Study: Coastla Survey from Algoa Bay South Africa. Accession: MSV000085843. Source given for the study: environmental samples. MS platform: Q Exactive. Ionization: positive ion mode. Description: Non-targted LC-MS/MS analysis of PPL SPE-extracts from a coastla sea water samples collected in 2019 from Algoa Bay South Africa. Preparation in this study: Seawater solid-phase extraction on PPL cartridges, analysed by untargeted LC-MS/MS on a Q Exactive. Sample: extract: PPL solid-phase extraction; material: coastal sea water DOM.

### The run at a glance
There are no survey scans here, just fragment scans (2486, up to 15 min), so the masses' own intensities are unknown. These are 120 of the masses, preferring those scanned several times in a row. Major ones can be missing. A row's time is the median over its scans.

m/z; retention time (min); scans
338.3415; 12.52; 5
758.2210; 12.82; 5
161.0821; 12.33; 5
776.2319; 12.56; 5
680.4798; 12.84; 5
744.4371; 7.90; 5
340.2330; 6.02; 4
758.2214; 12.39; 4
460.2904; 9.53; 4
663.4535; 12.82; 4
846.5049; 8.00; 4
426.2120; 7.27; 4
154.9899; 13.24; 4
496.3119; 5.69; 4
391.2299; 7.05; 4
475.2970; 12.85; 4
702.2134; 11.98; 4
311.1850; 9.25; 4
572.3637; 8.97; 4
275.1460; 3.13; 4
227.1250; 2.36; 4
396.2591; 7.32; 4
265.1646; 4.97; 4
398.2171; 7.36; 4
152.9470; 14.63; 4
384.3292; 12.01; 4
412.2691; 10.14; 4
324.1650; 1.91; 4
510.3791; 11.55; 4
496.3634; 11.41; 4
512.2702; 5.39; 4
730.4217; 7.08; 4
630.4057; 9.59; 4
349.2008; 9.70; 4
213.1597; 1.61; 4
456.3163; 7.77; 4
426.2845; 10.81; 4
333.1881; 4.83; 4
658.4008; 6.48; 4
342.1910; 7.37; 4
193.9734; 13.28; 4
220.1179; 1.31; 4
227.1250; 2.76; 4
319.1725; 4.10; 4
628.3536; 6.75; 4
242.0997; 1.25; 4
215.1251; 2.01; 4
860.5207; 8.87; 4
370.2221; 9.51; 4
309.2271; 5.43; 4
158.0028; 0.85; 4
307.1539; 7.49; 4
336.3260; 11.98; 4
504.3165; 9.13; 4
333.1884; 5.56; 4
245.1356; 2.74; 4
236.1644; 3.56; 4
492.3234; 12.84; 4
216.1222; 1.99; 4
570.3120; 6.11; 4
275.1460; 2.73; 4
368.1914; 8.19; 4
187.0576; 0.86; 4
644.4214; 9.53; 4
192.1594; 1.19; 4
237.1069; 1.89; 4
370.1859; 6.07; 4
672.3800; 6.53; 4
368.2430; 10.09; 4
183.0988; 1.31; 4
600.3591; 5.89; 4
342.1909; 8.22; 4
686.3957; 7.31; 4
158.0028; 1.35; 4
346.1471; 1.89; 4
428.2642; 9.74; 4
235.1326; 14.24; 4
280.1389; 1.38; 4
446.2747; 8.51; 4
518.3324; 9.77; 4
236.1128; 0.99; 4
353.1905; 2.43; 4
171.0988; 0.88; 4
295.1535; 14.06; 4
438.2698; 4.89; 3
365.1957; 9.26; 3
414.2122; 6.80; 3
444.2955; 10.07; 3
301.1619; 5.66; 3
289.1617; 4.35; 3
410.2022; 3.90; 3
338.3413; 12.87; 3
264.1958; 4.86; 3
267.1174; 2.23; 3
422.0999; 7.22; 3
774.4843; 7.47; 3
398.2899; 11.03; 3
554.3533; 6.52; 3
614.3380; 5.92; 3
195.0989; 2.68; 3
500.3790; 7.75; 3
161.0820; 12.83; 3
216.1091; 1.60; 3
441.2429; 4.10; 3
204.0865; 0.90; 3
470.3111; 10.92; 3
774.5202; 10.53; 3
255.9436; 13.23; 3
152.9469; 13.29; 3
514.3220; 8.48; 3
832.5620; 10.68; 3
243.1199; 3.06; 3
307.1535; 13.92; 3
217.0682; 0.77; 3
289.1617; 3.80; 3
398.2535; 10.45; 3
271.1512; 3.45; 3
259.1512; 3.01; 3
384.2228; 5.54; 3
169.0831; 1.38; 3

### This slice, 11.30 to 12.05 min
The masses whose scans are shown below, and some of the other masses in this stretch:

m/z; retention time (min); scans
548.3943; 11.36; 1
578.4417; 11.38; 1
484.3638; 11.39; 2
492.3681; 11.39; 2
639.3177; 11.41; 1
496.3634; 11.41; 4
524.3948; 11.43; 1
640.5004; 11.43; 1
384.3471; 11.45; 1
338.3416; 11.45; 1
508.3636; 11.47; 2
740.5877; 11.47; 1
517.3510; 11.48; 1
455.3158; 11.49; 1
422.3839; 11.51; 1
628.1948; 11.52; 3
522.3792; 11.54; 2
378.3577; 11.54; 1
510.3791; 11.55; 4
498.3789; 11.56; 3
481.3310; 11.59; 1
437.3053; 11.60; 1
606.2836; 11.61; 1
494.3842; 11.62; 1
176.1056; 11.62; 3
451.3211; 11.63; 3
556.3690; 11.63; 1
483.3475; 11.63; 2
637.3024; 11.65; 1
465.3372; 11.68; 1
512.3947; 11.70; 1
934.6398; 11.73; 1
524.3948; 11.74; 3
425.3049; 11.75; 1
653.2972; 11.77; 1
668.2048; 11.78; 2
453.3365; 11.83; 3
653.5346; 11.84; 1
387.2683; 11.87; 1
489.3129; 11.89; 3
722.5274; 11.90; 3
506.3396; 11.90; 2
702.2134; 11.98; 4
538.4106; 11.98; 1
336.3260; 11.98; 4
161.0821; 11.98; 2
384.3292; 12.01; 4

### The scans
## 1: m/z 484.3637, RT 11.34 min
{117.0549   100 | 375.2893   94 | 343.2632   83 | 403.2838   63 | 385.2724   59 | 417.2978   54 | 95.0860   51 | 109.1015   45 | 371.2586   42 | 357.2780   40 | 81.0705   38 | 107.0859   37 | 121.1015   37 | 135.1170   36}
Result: Likely formula C27H46O6 ([M+NH4]+, ion C27H50NO6+). A better scan would help confirm this. Confidence 0.86.
Peaks: 403.2838 = C25H39O4+; 375.2893 = C24H39O3+; 371.2586 = C24H35O3+; 135.1170 = C10H15+; 121.1015 = C9H13+; 117.0549 = C5H9O3+; 109.1015 = C8H13+; 107.0859 = C8H11+; 95.0860 = C7H11+; 81.0705 = C6H9+

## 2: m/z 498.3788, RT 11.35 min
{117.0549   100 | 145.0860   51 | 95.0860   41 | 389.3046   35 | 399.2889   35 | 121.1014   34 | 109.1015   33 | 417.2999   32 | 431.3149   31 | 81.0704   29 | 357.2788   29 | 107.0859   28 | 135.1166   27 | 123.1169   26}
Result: Tentative composition C28H52NO6+. Confidence 0.75.
Peaks: 417.2999 = C26H41O4+; 399.2889 = C26H39O3+; 389.3046 = C25H41O3+; 145.0860 = C7H13O3+; 135.1166 = C10H15+; 123.1169 = C9H15+; 121.1014 = C9H13+; 117.0549 = C5H9O3+; 109.1015 = C8H13+; 107.0859 = C8H11+; 95.0860 = C7H11+; 81.0704 = C6H9+

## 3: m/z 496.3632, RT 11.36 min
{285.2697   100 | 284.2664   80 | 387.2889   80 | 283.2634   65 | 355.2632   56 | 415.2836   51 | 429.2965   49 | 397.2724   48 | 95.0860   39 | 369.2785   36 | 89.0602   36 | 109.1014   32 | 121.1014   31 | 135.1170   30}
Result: Likely formula C28H46O6 ([M+NH4]+, ion C28H50NO6+). Confidence 0.86.
Peaks: 387.2889 = C25H39O3+; 369.2785 = C25H37O2+; 283.2634 = C18H35O2+; 135.1170 = C10H15+; 121.1014 = C9H13+; 109.1014 = C8H13+; 95.0860 = C7H11+

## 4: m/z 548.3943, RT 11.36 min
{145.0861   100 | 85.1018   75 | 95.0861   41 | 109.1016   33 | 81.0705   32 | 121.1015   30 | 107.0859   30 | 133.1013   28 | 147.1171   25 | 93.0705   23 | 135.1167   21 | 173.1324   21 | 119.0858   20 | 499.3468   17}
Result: Likely formula C32H50O6 ([M+NH4]+, ion C32H54NO6+). Confidence 0.83.
Peaks: 173.1324 = C13H17+; 147.1171 = C11H15+; 145.0861 = C7H13O3+; 135.1167 = C10H15+; 133.1013 = C10H13+; 121.1015 = C9H13+; 119.0858 = C9H11+; 109.1016 = C8H13+; 107.0859 = C8H11+; 95.0861 = C7H11+; 93.0705 = C7H9+; 85.1018 = C6H13+; 81.0705 = C6H9+

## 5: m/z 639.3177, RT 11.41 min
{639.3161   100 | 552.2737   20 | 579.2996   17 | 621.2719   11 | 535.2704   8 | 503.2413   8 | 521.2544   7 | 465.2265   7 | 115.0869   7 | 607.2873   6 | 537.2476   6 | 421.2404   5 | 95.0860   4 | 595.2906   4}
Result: Tentative composition C37H43N4O6+. Confidence 0.52.
Peaks: 639.3161 = precursor; 535.2704 = C33H35N4O3+; 521.2544 = C32H33N4O3+; 503.2413 = C29H33N3O5+•; 465.2265 = C26H31N3O5+•; 115.0869 = C5H11N2O+; 95.0860 = C7H11+

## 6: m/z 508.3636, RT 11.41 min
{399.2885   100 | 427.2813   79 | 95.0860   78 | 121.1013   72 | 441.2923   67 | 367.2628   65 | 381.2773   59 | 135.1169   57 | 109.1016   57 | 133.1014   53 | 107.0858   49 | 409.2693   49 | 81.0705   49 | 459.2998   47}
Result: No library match. No confident formula. Low-mass fragments fit 135.1169 C10H15+, 133.1014 C10H13+, 121.1013 C9H13+, 109.1016 C8H13+, 107.0858 C8H11+, 95.0860 C7H11+.

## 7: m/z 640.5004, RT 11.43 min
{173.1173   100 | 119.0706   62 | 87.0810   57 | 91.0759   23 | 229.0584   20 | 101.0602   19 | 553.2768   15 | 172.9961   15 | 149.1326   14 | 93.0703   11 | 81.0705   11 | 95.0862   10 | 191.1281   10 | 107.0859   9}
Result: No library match. No confident formula. Low-mass fragments fit 173.1173 C9H17O3+, 149.1326 C11H17+, 119.0706 C5H11O3+, 107.0859 C8H11+, 101.0602 C5H9O2+, 93.0703 C7H9+, 91.0759 C4H11O2+, 87.0810 C5H11O+.

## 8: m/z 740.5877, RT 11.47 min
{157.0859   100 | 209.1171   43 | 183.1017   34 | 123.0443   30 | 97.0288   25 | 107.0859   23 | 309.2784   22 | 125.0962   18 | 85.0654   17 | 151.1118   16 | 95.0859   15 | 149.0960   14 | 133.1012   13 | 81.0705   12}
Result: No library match. Formula candidates: C39H82NO11+, score 0.39. Low-mass fragments fit 157.0859 C8H13O3+, 151.1118 C10H15O+, 149.0960 C10H13O+, 133.1012 C10H13+, 125.0962 C8H13O+, 123.0443 C7H7O2+, 107.0859 C8H11+, 97.0288 C5H5O2+, 95.0859 C7H11+, 85.0654 C5H9O+, 81.0705 C6H9+.

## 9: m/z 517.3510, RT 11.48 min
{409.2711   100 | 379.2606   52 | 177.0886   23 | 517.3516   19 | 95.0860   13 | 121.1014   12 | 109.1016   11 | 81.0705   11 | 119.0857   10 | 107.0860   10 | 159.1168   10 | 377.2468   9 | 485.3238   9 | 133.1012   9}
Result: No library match. No confident formula. Low-mass fragments fit 159.1168 C12H15+, 133.1012 C10H13+, 121.1014 C9H13+, 119.0857 C9H11+, 109.1016 C8H13+, 107.0860 C8H11+, 95.0860 C7H11+, 81.0705 C6H9+.

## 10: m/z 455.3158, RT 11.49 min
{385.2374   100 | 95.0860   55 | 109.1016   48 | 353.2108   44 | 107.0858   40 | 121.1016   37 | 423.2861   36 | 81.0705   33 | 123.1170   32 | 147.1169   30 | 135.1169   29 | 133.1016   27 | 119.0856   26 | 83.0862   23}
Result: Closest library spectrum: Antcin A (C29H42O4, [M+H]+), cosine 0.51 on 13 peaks; too weak to name it. Formula candidates: C29H43O4+, score 0.77. If C29H43O4+: fragments: 385.2374 C24H33O4+, 353.2108 C23H29O3+, 147.1169 C11H15+, 135.1169 C10H15+, 133.1016 C10H13+, 123.1170 C9H15+, 121.1016 C9H13+, 119.0856 C9H11+, 109.1016 C8H13+, 107.0858 C8H11+, 95.0860 C7H11+, 83.0862 C6H11+, 81.0705 C6H9+.

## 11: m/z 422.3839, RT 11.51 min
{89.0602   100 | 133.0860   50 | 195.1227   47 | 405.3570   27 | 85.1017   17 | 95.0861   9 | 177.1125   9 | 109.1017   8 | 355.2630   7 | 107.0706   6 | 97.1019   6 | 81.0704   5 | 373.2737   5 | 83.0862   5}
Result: Likely formula C23H48O5 ([M+NH4]+, ion C23H52NO5+). A better scan would help confirm this. Confidence 0.76.
Structure candidates for C23H48O5 [M+NH4]+, most likely first: 39% 2-[2-[2-(2-pentadecoxyethoxy)ethoxy]ethoxy]ethanol, CCCCCCCCCCCCCCCOCCOCCOCCOCCO; 61% none of these
Peaks: 405.3570 = C23H49O5+ loss of NH3; 195.1227 = C8H19O5+; 109.1017 = C8H13+; 107.0706 = C4H11O3+; 97.1019 = C7H13+; 95.0861 = C7H11+; 85.1017 = C6H13+; 83.0862 = C6H11+; 81.0704 = C6H9+

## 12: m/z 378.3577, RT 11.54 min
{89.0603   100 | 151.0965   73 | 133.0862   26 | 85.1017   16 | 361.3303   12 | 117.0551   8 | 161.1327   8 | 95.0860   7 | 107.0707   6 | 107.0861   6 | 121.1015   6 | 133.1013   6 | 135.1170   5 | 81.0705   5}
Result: Tentatively 2-[2-(2-pentadecoxyethoxy)ethoxy]ethanol, CCCCCCCCCCCCCCCOCCOCCOCCO or a related isomer (C21H44O4, [M+NH4]+). Confidence 0.62. Class: Organooxygen compounds.
Peaks: 161.1327 = C12H17+; 151.0965 = C6H15O4+; 135.1170 = C10H15+; 133.1013 = C10H13+; 121.1015 = C9H13+; 117.0551 = C5H9O3+; 107.0861 = C8H11+; 107.0707 = C4H11O3+; 95.0860 = C7H11+; 85.1017 = C6H13+; 81.0705 = C6H9+

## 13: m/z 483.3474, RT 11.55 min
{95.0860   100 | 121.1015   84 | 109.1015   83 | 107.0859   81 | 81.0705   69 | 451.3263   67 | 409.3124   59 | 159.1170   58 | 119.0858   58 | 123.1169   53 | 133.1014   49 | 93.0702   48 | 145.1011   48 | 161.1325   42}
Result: C31H46O4, [M+H]+: COC(=O)C1(C)CCC2(C)CCC3(C)C(=CC(=O)C4C5(C)CCC(=O)C(C)(C)C5CCC43C)C2C1 or an isomer (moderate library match). The spectrum does not separate it from COC(=O)C1(C)CCC2(C)CCC3(C)C(=C2C1)CC(=O)C1C2(C)CCC(=O)C(C)(C)C2CCC13C.
Peaks: 161.1325 = C12H17+; 159.1170 = C12H15+; 145.1011 = C11H13+; 133.1014 = C10H13+; 123.1169 = C9H15+; 121.1015 = C9H13+; 119.0858 = C9H11+; 109.1015 = C8H13+; 107.0859 = C8H11+; 95.0860 = C7H11+; 93.0702 = C7H9+; 81.0705 = C6H9+

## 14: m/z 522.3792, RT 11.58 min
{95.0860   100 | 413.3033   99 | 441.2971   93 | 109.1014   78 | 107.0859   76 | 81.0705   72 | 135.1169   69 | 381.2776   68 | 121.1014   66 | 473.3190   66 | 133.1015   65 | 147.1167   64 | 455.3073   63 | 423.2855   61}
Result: Likely formula C30H48O6 ([M+NH4]+, ion C30H52NO6+). Confidence 0.86.
Peaks: 147.1167 = C11H15+; 135.1169 = C10H15+; 133.1015 = C10H13+; 121.1014 = C9H13+; 109.1014 = C8H13+; 107.0859 = C8H11+; 95.0860 = C7H11+; 81.0705 = C6H9+

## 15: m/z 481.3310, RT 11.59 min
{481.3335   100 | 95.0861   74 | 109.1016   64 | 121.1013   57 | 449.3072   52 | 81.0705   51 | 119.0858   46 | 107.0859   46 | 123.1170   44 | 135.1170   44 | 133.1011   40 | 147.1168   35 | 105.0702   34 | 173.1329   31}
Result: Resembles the [M+H-H2O]+ spectrum of enoxolone (CC1(C(=O)O)CCC2(C)CCC3(C)C(=CC(=O)C4C5(C)CCC(O)C(C)(C)C5CCC43C)C2C1, m/z 453.3363); the precursor differs by +CO. (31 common, 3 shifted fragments) That gives C31H45O4+. Treat the relationship as a lead only.
Peaks: 481.3335 = precursor; 173.1329 = C13H17+; 147.1168 = C11H15+; 135.1170 = C10H15+; 133.1011 = C10H13+; 123.1170 = C9H15+; 121.1013 = C9H13+; 119.0858 = C9H11+; 109.1016 = C8H13+; 107.0859 = C8H11+; 105.0702 = C8H9+; 95.0861 = C7H11+; 81.0705 = C6H9+

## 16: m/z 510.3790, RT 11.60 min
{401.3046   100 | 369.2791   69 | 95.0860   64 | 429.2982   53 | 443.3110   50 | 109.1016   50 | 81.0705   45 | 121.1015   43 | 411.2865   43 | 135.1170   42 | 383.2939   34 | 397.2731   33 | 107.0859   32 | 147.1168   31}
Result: Likely formula C29H48O6 ([M+NH4]+, ion C29H52NO6+). Confidence 0.90.
Peaks: 401.3046 = C26H41O3+; 147.1168 = C11H15+; 135.1170 = C10H15+; 121.1015 = C9H13+; 109.1016 = C8H13+; 107.0859 = C8H11+; 95.0860 = C7H11+; 81.0705 = C6H9+

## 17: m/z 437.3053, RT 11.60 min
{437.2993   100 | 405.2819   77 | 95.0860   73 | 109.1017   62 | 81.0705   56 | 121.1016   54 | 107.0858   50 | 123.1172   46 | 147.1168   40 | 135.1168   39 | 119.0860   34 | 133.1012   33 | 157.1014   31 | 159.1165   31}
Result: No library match. No confident formula. Low-mass fragments fit 157.1014 C12H13+, 147.1168 C11H15+, 135.1168 C10H15+, 133.1012 C10H13+, 123.1172 C9H15+, 121.1016 C9H13+, 119.0860 C9H11+, 109.1017 C8H13+, 107.0858 C8H11+, 95.0860 C7H11+.

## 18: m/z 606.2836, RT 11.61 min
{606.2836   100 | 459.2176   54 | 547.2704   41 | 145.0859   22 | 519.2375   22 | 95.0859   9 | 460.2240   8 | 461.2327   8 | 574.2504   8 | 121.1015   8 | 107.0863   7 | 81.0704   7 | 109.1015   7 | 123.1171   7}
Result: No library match. No confident formula. Low-mass fragments fit 145.0859 C7H13O3+, 123.1171 C9H15+, 121.1015 C9H13+, 109.1015 C8H13+, 95.0859 C7H11+, 81.0704 C6H9+.

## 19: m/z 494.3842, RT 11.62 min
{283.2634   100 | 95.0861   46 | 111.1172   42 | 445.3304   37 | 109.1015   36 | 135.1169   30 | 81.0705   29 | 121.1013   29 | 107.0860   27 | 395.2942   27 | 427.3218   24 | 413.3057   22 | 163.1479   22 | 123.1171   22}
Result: Likely formula C29H48O5 ([M+NH4]+, ion C29H52NO5+). Confidence 0.96.
Peaks: 427.3218 = C28H43O3+; 413.3057 = C27H41O3+; 395.2942 = C27H39O2+; 283.2634 = C18H35O2+; 163.1479 = C12H19+; 135.1169 = C10H15+; 123.1171 = C9H15+; 121.1013 = C9H13+; 111.1172 = C8H15+; 109.1015 = C8H13+; 107.0860 = C8H11+; 95.0861 = C7H11+; 81.0705 = C6H9+

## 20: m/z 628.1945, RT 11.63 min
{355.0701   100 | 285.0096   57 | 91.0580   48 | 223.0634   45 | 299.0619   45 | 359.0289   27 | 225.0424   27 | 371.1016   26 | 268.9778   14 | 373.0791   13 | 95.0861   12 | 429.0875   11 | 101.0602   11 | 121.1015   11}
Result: Reads as siloxane background ion. Confidence 0.95.

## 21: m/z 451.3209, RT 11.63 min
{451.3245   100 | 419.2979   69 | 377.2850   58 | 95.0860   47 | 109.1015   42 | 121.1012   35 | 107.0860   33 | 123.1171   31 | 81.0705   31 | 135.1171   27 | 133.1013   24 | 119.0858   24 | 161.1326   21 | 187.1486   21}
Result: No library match. No confident formula. Low-mass fragments fit 161.1326 C12H17+, 135.1171 C10H15+, 133.1013 C10H13+, 123.1171 C9H15+, 121.1012 C9H13+, 119.0858 C9H11+, 109.1015 C8H13+, 107.0860 C8H11+, 95.0860 C7H11+.

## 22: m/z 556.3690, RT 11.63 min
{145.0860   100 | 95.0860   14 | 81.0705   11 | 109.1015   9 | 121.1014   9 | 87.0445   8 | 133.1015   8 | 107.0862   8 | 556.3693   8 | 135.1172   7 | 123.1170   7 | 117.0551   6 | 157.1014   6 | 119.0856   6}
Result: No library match. Formula candidates: C26H54NO11+, score 0.67. Top candidate: [M+NH4]+ of C26H50O11. If C26H54NO11+: assigned ions: 157.1014 C12H13+, 145.0860 C7H13O3+, 135.1172 C10H15+, 133.1015 C10H13+, 123.1170 C9H15+, 121.1014 C9H13+, 119.0856 C9H11+, 117.0551 C5H9O3+, 109.1015 C8H13+, 107.0862 C8H11+, 95.0860 C7H11+, 87.0445 C4H7O2+, 81.0705 C6H9+.

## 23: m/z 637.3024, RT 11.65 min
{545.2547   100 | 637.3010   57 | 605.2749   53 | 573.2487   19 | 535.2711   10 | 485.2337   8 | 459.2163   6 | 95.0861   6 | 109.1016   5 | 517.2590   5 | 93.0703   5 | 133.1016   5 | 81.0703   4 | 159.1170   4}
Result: Likely formula C37H40N4O6 ([M+H]+, ion C37H41N4O6+). Confidence 0.95.
Structure candidates for C37H40N4O6 [M+H]+, most likely first: 26% C=Cc1c(C)c2cc3nc(c(CC(=O)OC)c4nc(cc5[nH]c(cc1[nH]2)c(C)c5CC)C(C)=C4C(=O)OC)C(=CCC(=O)OC)C3C; 3% C=Cc1c(C)c2cc3nc(c(CCC(=O)OC)c4nc(cc5[nH]c(cc1[nH]2)c(C)c5CC)C(C)=C4C(=O)OC)C(CCC(=O)O)=C3C; 71% none of these
Peaks: 637.3010 = precursor; 545.2547 = C34H33N4O3+ loss of C3H8O3; 535.2711 = C33H35N4O3+; 517.2590 = C32H37O6+; 159.1170 = C12H15+; 133.1016 = C10H13+; 109.1016 = C8H13+; 95.0861 = C7H11+; 93.0703 = C7H9+; 81.0703 = C6H9+

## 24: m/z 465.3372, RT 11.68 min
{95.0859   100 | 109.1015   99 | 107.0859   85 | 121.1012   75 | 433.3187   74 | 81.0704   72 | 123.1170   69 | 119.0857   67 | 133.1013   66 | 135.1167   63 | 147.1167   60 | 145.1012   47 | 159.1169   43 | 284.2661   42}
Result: Elutes with scan 13, and the two masses fit one molecule, C31H46O4, as [M+H]+ there and [M+H-H2O]+ here. Without that clue: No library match. Formula candidates: C31H45O3+, score 0.31. Low-mass fragments fit 159.1169 C12H15+, 147.1167 C11H15+, 145.1012 C11H13+, 135.1167 C10H15+, 133.1013 C10H13+, 123.1170 C9H15+, 121.1012 C9H13+, 119.0857 C9H11+, 109.1015 C8H13+, 107.0859 C8H11+, 95.0859 C7H11+, 81.0704 C6H9+.

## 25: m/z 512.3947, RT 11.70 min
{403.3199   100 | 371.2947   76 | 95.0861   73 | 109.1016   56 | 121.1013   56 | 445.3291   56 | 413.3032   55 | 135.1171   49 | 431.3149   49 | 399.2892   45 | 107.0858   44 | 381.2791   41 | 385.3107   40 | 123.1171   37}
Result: Likely formula C29H50O6 ([M+NH4]+, ion C29H54NO6+). Confidence 0.83.
Peaks: 399.2892 = C26H39O3+; 385.3107 = C26H41O2+; 381.2791 = C26H37O2+; 135.1171 = C10H15+; 123.1171 = C9H15+; 121.1013 = C9H13+; 109.1016 = C8H13+; 107.0858 = C8H11+; 95.0861 = C7H11+

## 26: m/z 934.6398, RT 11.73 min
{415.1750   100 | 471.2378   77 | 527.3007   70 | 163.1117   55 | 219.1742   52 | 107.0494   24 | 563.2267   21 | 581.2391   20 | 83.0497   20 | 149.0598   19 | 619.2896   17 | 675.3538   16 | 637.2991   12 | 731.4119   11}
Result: Likely CC(C)(C)c1cc(CCC(=O)OCC(CO)(COC(=O)CCc2cc(C(C)(C)C)c(O)c(C(C)(C)C)c2)COC(=O)CCc2cc(C(C)(C)C)c(O)c(C(C)(C)C)c2)cc(C(C)(C)C)c1O (C56H84O10, [M+NH4]+). Confidence 0.74.
Structure candidates for C56H84O10 [M+NH4]+, most likely first: 74% CC(C)(C)c1cc(CCC(=O)OCC(CO)(COC(=O)CCc2cc(C(C)(C)C)c(O)c(C(C)(C)C)c2)COC(=O)CCc2cc(C(C)(C)C)c(O)c(C(C)(C)C)c2)cc(C(C)(C)C)c1O; 26% none of these
Peaks: 581.2391 = C32H37O10+; 527.3007 = C31H43O7+; 471.2378 = C27H35O7+; 415.1750 = C23H27O7+; 219.1742 = C15H23O+ from *Cc1cc(C(C)(C)C)c(O)c(C(C)(C)C)c1; 163.1117 = C11H15O+; 149.0598 = C9H9O2+; 107.0494 = C7H7O+ hydroxybenzyl; 83.0497 = C5H7O+

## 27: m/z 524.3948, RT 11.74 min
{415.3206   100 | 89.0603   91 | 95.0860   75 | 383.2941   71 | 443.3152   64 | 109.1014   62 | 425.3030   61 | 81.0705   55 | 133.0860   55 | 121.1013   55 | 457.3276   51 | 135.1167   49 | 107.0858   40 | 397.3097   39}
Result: Likely formula C30H50O6 ([M+NH4]+, ion C30H54NO6+). Confidence 0.90.
Peaks: 443.3152 = C28H43O4+; 415.3206 = C27H43O3+; 397.3097 = C27H41O2+; 135.1167 = C10H15+; 121.1013 = C9H13+; 109.1014 = C8H13+; 107.0858 = C8H11+; 95.0860 = C7H11+; 81.0705 = C6H9+

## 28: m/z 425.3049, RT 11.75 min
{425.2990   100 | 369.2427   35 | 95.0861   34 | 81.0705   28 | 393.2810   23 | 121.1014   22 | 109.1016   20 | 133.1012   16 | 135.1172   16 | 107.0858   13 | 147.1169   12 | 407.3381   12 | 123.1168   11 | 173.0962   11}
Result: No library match. No confident formula. Mass differences fit C4H8 to 369.2427. Low-mass fragments fit 147.1169 C11H15+, 135.1172 C10H15+, 133.1012 C10H13+, 123.1168 C9H15+, 121.1014 C9H13+, 109.1016 C8H13+, 107.0858 C8H11+, 95.0861 C7H11+.

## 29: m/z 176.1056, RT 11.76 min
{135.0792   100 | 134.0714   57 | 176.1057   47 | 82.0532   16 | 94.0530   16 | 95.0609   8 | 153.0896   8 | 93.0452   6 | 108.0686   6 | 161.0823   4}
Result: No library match. No confident formula. Low-mass fragments fit 134.0714 C7H8N3+.

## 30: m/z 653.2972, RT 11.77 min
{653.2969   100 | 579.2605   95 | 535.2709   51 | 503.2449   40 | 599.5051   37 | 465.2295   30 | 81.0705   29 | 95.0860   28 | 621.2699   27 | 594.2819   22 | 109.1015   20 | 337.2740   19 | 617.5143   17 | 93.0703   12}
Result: Likely formula C37H40N4O7 ([M+H]+, ion C37H41N4O7+). Confidence 0.89. Class: Tetrapyrroles and derivatives. A better scan would help confirm this.
Structure candidates for C37H40N4O7 [M+H]+, most likely first: 27% C=Cc1c(C)c2cc3nc(c4c5nc(cc6[nH]c(cc1[nH]2)c(C)c6CC)C(C)=C5C(=O)OC4(OC)C(=O)OC)C(CCC(=O)OC)C3C; 22% C=Cc1c2[nH]c(c1C)C=C1N=C(C(=C(O)C(=O)OC)C3=NC(=CC4=NC(=C2)C(C)=C4CC)C(C)=C3C(=O)OC)C(CCC(=O)OC)C1C; 3% CCC1=C(C=O)c2cc3[nH]c(cc4nc(c5c6[nH]c(cc1n2)c(C)c6C(=O)C5(OC)C(=O)OC)C(CCC(=O)OC)C4C)c(C)c3CC (in silico); 48% none of these
Peaks: 653.2969 = precursor; 579.2605 = C34H35N4O5+ loss of C3H6O2; 465.2295 = C29H29N4O2+; 109.1015 = C8H13+; 95.0860 = C7H11+; 93.0703 = C7H9+; 81.0705 = C6H9+

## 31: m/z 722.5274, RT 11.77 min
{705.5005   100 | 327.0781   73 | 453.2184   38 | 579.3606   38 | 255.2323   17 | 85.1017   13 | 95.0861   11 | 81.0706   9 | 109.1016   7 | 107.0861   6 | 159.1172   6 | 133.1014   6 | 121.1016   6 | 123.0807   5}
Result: Tentative composition C45H73NO4P+. Confidence 0.51.
Structure candidates for C45H69O4P [M+NH4]+, most likely first: 20% tris(4-nonylphenyl) phosphate, CCCCCCCCCc1ccc(OP(=O)(Oc2ccc(CCCCCCCCC)cc2)Oc2ccc(CCCCCCCCC)cc2)cc1; 5% tris(2-nonylphenyl) phosphate, CCCCCCCCCc1ccccc1OP(=O)(Oc1ccccc1CCCCCCCCC)Oc1ccccc1CCCCCCCCC; 3% (3-nonylphenyl) bis(4-nonylphenyl) phosphate, CCCCCCCCCc1ccc(OP(=O)(Oc2ccc(CCCCCCCCC)cc2)Oc2cccc(CCCCCCCCC)c2)cc1; 3% CC(C)CCCCCCc1ccc(OP(=O)(Oc2ccc(CCCCCCC(C)C)cc2)Oc2ccc(CCCCCCC(C)C)cc2)cc1 (in silico); 69% none of these
Peaks: 705.5005 = C45H70O4P+ loss of NH3; 579.3606 = C36H52O4P+; 453.2184 = C27H34O4P+; 327.0781 = C18H16O4P+; 159.1172 = C12H15+; 133.1014 = C10H13+; 123.0807 = C8H11O+; 121.1016 = C9H13+; 109.1016 = C8H13+; 107.0861 = C8H11+; 95.0861 = C7H11+; 85.1017 = C6H13+; 81.0706 = C6H9+

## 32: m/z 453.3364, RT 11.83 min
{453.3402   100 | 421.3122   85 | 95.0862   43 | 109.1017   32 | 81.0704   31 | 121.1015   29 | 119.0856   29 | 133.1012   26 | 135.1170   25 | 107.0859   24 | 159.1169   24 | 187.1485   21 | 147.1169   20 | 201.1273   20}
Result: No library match. No confident formula. Mass differences fit CH4O to 421.3122. Low-mass fragments fit 159.1169 C12H15+, 147.1169 C11H15+, 135.1170 C10H15+, 133.1012 C10H13+, 121.1015 C9H13+, 119.0856 C9H11+, 109.1017 C8H13+, 107.0859 C8H11+, 81.0704 C6H9+.

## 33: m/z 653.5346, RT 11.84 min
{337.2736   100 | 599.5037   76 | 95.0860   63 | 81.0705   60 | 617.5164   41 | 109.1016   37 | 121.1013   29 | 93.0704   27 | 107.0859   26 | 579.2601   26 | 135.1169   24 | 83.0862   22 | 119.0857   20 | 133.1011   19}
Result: Tentative composition C39H73O7+.
Peaks: 617.5164 = C39H69O5+ loss of 2 H2O; 599.5037 = C39H67O4+ loss of 3 H2O; 337.2736 = C21H37O3+; 135.1169 = C10H15+; 133.1011 = C10H13+; 121.1013 = C9H13+; 119.0857 = C9H11+; 109.1016 = C8H13+; 107.0859 = C8H11+; 95.0860 = C7H11+; 93.0704 = C7H9+; 83.0862 = C6H11+; 81.0705 = C6H9+

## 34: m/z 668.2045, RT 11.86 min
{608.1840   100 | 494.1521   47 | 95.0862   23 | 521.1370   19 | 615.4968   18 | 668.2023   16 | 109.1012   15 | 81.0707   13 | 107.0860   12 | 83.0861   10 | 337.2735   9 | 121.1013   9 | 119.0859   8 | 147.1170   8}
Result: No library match. Formula candidates: C26H38NO19+, score 0.11. Mass differences fit C2H4O2 to 608.1840. Low-mass fragments fit 147.1170 C11H15+, 121.1013 C9H13+, 119.0859 C9H11+, 109.1012 C8H13+, 107.0860 C8H11+, 83.0861 C6H11+.

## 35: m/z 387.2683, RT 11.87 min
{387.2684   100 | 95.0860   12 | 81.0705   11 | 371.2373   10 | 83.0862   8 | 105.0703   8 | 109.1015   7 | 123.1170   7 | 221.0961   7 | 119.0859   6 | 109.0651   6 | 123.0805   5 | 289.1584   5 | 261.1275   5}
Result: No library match. Formula candidates: C28H35O+, score 0.85. If C28H35O+: peaks explained: 371.2373 C27H31O+, 289.1584 C21H21O+, 261.1275 C19H17O+, 221.0961 C16H13O+, 123.1170 C9H15+, 123.0805 C8H11O+, 119.0859 C9H11+, 109.1015 C8H13+, 109.0651 C7H9O+, 105.0703 C8H9+, 95.0860 C7H11+, 83.0862 C6H11+, 81.0705 C6H9+.

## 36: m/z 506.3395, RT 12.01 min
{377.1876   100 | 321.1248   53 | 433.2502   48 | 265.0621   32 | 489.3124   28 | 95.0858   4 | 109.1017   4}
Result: [M+NH4]+ of C29H45O4P; best candidate, uncertain: bis(2,4-ditert-butylphenyl) methyl phosphate, COP(=O)(Oc1ccc(C(C)(C)C)cc1C(C)(C)C)Oc1ccc(C(C)(C)C)cc1C(C)(C)C. Confidence 0.63.
Structure candidates for C29H45O4P [M+NH4]+, most likely first: 63% bis(2,4-ditert-butylphenyl) methyl phosphate, COP(=O)(Oc1ccc(C(C)(C)C)cc1C(C)(C)C)Oc1ccc(C(C)(C)C)cc1C(C)(C)C; 37% none of these
Peaks: 489.3124 = C29H46O4P+ loss of NH3; 433.2502 = C25H38O4P+ loss of C4H11N; 377.1876 = C21H30O4P+; 321.1248 = C17H22O4P+; 265.0621 = C13H14O4P+; 109.1017 = C8H13+; 95.0858 = C7H11+

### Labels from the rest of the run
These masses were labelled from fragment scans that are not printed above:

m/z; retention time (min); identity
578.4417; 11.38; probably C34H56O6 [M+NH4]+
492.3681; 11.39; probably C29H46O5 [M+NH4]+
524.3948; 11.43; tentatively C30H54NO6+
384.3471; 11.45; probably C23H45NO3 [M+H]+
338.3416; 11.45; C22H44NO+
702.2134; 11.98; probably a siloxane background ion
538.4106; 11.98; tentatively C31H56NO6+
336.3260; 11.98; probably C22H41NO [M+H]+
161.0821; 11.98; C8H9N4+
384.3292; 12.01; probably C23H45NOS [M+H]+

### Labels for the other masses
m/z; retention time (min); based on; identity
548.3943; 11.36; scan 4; probably C32H50O6 [M+NH4]+
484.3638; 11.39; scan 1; probably C27H46O6 [M+NH4]+
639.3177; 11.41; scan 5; tentatively C37H43N4O6+
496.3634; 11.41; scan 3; probably C28H46O6 [M+NH4]+
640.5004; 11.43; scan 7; unknown
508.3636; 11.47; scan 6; unknown
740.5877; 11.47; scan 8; unknown
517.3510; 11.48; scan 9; unknown
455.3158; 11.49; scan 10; unknown
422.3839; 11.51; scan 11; probably C23H48O5 [M+NH4]+
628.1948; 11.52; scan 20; probably a siloxane background ion
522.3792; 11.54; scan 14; probably C30H48O6 [M+NH4]+
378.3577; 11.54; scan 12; tentatively 2-[2-(2-pentadecoxyethoxy)ethoxy]ethanol or an isomer, C21H44O4 [M+NH4]+, usually a lab contaminant
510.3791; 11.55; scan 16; probably C29H48O6 [M+NH4]+
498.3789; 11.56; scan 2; tentatively C28H52NO6+
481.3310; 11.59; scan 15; C31H45O4+
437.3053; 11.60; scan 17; unknown
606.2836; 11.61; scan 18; unknown
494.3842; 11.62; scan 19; probably C29H48O5 [M+NH4]+
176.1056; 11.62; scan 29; unknown
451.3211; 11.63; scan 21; unknown
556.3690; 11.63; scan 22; unknown
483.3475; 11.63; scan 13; tentatively COC(=O)C1(C)CCC2(C)CCC3(C)C(=CC(=O)C4C5(C)CCC(=O)C(C)(C)C5CCC43C)C2C1 or an isomer, C31H46O4 [M+H]+
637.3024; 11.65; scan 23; probably C37H40N4O6 [M+H]+
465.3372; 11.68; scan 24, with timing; probably [M+H-H2O]+ of the molecule that gives 483.3475 (C31H46O4)
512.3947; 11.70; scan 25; probably C29H50O6 [M+NH4]+
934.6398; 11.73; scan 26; likely CC(C)(C)c1cc(CCC(=O)OCC(CO)(COC(=O)CCc2cc(C(C)(C)C)c(O)c(C(C)(C)C)c2)COC(=O)CCc2cc(C(C)(C)C)c(O)c(C(C)(C)C)c2)cc(C(C)(C)C)c1O, C56H84O10 [M+NH4]+, usually a lab contaminant
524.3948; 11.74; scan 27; probably C30H50O6 [M+NH4]+
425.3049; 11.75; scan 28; unknown
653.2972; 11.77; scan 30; probably C37H40N4O7 [M+H]+
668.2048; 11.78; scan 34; unknown
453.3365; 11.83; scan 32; unknown
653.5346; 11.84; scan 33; tentatively C39H73O7+
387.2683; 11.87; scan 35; unknown
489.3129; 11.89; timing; probably [M+H]+ of the molecule that gives 506.3396 (tentatively bis(2,4-ditert-butylphenyl) methyl phosphate), usually a lab contaminant
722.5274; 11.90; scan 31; tentatively C45H73NO4P+
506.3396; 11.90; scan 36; tentatively bis(2,4-ditert-butylphenyl) methyl phosphate, C29H45O4P [M+NH4]+, usually a lab contaminant

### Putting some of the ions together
- At 11.63 min, 2 masses probably come from one molecule, tentatively COC(=O)C1(C)CCC2(C)CCC3(C)C(=CC(=O)C4C5(C)CCC(=O)C(C)(C)C5CCC43C)C2C1 or an isomer (C31H46O4): 483.3475 [M+H]+ and 465.3372 [M+H-H2O]+.
- At 11.90 min, 2 masses probably come from one molecule, tentatively bis(2,4-ditert-butylphenyl) methyl phosphate (C29H45O4P), usually a lab contaminant: 506.3396 [M+NH4]+ and 489.3129 [M+H]+.